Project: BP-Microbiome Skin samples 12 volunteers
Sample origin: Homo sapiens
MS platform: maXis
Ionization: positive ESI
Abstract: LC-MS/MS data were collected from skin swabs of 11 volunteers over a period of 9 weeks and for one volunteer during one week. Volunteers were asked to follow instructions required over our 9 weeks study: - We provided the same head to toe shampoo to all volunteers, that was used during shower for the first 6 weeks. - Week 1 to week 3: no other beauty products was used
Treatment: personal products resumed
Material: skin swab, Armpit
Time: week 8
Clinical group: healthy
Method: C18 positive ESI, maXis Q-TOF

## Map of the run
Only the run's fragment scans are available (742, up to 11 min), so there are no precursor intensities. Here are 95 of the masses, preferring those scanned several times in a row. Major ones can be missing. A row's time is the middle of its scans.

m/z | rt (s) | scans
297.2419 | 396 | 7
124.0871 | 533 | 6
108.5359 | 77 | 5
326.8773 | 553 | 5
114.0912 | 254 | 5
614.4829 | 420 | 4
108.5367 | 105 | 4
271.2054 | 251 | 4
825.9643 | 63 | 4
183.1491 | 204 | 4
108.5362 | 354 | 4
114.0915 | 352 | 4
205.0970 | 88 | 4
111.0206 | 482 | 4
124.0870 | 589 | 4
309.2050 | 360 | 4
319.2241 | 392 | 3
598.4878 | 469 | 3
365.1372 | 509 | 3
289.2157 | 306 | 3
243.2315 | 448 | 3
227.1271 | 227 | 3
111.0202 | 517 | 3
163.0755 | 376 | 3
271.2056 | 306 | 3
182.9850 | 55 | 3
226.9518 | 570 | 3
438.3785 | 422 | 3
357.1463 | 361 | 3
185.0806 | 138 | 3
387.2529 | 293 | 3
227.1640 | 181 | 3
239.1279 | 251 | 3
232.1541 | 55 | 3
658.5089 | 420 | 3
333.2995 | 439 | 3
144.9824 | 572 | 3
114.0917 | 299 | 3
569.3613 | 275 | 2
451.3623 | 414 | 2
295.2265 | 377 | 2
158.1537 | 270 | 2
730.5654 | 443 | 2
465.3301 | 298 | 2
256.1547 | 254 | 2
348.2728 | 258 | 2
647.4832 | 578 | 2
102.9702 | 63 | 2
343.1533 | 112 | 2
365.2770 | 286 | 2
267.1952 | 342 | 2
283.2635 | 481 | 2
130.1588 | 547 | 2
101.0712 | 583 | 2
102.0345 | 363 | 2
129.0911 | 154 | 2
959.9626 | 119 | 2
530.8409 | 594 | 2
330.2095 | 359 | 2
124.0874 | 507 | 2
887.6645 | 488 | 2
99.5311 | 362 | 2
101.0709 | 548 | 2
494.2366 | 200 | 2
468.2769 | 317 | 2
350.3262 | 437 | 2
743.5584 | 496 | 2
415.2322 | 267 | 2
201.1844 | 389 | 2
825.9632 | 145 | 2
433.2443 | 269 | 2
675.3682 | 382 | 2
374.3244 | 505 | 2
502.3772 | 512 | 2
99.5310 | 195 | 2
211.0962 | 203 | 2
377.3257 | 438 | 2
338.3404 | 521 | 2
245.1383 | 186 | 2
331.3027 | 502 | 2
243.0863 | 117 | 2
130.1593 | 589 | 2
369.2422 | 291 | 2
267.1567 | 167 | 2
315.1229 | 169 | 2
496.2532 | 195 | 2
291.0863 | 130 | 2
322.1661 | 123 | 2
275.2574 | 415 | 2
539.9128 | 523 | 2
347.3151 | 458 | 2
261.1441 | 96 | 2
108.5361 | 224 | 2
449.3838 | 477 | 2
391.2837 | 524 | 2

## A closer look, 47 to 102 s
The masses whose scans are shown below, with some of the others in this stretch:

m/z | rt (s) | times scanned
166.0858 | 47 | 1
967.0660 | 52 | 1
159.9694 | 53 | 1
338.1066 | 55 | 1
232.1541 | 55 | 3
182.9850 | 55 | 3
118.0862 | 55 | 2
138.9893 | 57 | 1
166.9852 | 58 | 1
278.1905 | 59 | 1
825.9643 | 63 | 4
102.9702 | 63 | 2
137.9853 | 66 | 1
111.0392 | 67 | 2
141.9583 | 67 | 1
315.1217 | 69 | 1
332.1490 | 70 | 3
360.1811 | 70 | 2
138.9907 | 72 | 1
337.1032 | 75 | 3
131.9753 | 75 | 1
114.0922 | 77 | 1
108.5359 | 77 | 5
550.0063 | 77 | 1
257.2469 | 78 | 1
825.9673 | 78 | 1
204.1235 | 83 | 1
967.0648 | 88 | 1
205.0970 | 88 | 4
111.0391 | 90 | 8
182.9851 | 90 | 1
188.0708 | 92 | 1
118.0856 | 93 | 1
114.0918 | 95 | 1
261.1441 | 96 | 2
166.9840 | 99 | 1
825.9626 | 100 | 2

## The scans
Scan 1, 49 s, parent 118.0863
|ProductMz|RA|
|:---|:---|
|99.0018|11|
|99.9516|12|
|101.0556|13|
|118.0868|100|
Tentative composition C5H12NO2+.

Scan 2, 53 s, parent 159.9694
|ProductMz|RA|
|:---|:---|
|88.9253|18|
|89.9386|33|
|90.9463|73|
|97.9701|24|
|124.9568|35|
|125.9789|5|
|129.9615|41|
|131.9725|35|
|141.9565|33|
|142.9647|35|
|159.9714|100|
Tentative composition C4H2NO4S+. A better scan would help confirm this.

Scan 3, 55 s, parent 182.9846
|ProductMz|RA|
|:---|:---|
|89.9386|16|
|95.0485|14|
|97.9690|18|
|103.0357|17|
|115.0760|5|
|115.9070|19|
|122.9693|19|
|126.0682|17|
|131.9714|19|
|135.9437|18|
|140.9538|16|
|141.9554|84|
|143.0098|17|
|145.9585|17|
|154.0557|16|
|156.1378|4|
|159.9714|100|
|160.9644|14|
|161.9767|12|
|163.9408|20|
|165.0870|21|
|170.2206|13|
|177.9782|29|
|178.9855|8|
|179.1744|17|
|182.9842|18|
Likely inorganic or metal-containing ion. A better scan would help confirm this. (p = 0.78)

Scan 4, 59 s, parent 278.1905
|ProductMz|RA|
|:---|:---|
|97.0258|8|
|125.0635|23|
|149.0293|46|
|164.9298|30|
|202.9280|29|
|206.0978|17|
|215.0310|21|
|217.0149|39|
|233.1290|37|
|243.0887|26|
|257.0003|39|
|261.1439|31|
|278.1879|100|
Tentative composition C20H24N+. A better scan would help confirm this. Some main peaks are unassigned, so the spectrum may be mixed.

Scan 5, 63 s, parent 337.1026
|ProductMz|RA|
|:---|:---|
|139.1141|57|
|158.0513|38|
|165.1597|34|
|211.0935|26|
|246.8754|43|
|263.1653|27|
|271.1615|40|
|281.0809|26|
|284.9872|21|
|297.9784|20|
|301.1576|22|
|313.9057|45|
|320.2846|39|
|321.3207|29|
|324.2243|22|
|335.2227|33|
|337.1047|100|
Tentative composition C18H18NaO5+. Another ion of the same compound would help confirm this. Some main peaks are unassigned, so the spectrum may be mixed.

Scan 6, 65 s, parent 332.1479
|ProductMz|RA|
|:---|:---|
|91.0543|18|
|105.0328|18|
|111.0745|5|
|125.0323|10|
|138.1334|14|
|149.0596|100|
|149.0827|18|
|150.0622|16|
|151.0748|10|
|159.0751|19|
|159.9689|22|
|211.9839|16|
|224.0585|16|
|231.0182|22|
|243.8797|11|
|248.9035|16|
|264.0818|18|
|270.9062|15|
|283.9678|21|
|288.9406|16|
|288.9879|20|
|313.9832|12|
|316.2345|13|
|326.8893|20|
Tentative composition C18H22NO5+. A better scan would help confirm this. Some main peaks are unassigned, so the spectrum may be mixed.

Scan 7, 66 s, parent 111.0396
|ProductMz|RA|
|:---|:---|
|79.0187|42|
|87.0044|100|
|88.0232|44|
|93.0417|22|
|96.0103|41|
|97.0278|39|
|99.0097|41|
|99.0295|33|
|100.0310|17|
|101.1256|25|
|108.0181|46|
No annotation.

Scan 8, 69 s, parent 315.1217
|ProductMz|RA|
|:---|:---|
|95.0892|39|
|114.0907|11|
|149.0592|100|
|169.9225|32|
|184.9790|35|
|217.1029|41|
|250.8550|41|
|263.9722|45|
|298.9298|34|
Tentative composition C16H20NaO5+. A better scan would help confirm this. Some main peaks are unassigned, so the spectrum may be mixed.

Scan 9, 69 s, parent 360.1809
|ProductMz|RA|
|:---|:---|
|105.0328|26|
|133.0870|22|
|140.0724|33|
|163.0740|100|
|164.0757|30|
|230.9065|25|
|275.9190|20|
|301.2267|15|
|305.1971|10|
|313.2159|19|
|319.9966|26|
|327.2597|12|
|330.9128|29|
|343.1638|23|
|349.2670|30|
Tentative composition C20H26NO5+. A better scan would help confirm this. Some main peaks are unassigned, so the spectrum may be mixed.

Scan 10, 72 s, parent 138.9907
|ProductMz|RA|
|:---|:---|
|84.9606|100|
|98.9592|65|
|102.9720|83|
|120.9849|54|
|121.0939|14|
Likely inorganic or metal-containing ion. (p = 0.80)

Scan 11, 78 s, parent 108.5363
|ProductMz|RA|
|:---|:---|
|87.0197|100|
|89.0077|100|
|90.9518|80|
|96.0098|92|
Likely inorganic or metal-containing ion. A better scan would help confirm this. (p = 0.73)

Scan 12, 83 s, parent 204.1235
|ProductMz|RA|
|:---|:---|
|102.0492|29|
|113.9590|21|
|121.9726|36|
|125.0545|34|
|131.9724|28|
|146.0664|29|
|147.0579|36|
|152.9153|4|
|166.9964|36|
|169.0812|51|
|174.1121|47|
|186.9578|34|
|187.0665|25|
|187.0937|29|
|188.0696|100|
Tentative composition C9H18NO4+. This spectrum alone may not be enough to confirm it. Some main peaks are unassigned, so the spectrum may be mixed.

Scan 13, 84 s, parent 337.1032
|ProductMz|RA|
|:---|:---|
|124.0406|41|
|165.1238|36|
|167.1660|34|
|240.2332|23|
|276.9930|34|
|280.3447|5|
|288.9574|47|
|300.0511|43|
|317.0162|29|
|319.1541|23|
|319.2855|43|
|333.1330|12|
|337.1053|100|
Tentative composition C18H18NaO5+. Another ion of the same compound would help confirm this. Some main peaks are unassigned, so the spectrum may be mixed.

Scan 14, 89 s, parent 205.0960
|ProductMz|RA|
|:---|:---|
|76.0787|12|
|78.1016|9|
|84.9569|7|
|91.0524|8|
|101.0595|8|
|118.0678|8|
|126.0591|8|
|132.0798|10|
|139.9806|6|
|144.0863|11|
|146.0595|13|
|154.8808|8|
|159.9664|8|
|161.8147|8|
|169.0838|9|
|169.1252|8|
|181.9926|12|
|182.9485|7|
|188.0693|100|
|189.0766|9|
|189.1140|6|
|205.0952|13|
C11H13N2O2+; most likely C11H12N2O2 as [M+H]+. No structure assigned. (p = 0.81).
Annotated peaks:
205.0952 C11H13N2O2+ (precursor)
188.0693 C11H10NO2+ loss of NH3
146.0595 C9H8NO+ loss of C2H5NO
132.0798 C9H10N+ loss of C2H3NO2
101.0595 C5H9O2+ loss of C6H4N2
Possible structures for C11H12N2O2 [M+H]+ (probability):
0.24 Tryptophan, NC(Cc1c[nH]c2ccccc12)C(=O)O
0.76 not listed

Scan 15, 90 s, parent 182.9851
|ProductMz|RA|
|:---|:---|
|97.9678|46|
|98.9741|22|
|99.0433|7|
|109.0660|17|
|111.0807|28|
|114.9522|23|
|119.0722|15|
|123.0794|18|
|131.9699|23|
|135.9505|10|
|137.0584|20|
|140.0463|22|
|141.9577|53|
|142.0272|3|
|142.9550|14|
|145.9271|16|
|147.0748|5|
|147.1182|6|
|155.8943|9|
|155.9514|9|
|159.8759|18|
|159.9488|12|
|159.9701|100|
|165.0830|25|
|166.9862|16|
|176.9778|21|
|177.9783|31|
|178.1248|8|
Likely inorganic or metal-containing ion. A better scan would help confirm this. (p = 0.78)

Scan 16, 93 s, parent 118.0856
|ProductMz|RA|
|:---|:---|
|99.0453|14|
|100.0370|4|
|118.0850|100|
Composition C5H12NO2+; not identified further. A better scan would help confirm this.

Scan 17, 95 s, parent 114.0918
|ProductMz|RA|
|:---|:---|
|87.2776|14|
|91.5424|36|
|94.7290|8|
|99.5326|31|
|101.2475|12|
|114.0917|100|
Composition C6H12NO+; not identified further. A better scan would help confirm this.

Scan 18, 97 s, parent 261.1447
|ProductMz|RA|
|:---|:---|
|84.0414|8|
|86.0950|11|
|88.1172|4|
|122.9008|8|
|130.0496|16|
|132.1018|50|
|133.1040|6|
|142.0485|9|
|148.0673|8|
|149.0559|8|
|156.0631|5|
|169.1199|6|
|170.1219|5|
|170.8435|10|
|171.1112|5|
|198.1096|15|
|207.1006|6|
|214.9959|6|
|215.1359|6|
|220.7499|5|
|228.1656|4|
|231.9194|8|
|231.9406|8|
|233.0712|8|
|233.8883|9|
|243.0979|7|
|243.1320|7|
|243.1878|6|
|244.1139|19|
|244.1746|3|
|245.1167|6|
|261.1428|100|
Tentatively gamma-Glutamylleucine, CC(C)CC(NC(=O)CCC(N)C(=O)O)C(=O)O or a related isomer (C11H20N2O5, [M+H]+).

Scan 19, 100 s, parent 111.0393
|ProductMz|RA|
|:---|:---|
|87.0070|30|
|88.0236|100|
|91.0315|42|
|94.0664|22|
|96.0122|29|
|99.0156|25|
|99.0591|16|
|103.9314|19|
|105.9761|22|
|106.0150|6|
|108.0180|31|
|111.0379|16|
Unassigned.

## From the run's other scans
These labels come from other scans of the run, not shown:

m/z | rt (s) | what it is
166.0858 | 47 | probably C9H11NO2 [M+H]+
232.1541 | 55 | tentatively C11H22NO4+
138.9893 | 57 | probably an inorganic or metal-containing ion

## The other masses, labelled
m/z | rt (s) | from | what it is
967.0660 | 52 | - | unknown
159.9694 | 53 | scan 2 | tentatively C4H2NO4S+
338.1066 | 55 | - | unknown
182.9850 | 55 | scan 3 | probably an inorganic or metal-containing ion
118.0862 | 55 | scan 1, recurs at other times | tentatively C5H12NO2+ (perhaps background, or a peak's tail)
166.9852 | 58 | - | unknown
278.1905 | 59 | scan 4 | tentatively C20H24N+ (the spectrum may be mixed)
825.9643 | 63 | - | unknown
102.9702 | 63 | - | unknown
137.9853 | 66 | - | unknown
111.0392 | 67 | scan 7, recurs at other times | unknown (perhaps background, or a peak's tail)
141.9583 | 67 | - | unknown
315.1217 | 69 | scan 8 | tentatively C16H20NaO5+ (the spectrum may be mixed)
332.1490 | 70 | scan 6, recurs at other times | tentatively C18H22NO5+ (the spectrum may be mixed) (perhaps background, or a peak's tail)
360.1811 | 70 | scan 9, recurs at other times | tentatively C20H26NO5+ (the spectrum may be mixed) (perhaps background, or a peak's tail)
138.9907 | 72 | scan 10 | probably an inorganic or metal-containing ion
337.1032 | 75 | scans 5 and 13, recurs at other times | tentatively C18H18NaO5+ (the spectrum may be mixed) (perhaps background, or a peak's tail)
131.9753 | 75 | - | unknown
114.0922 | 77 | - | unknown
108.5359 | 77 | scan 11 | probably an inorganic or metal-containing ion
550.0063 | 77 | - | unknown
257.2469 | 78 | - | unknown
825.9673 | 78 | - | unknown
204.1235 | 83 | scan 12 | tentatively C9H18NO4+ (the spectrum may be mixed)
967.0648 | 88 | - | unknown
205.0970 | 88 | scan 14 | probably C11H12N2O2 [M+H]+
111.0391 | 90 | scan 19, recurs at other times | unknown (perhaps background, or a peak's tail)
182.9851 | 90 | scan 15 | probably an inorganic or metal-containing ion
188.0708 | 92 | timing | probably [M+H-NH3]+ of the molecule that gives 205.0970 (C11H12N2O2)
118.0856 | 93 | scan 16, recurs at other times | probably C5H12NO2+ (perhaps background, or a peak's tail)
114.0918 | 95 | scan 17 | probably C6H12NO+
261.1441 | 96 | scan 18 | tentatively gamma-Glutamylleucine or an isomer, C11H20N2O5 [M+H]+
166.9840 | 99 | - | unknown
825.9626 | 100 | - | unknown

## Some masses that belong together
- At 88 s, 2 masses probably come from one molecule, C11H12N2O2: 205.0970 [M+H]+ and 188.0708 [M+H-NH3]+.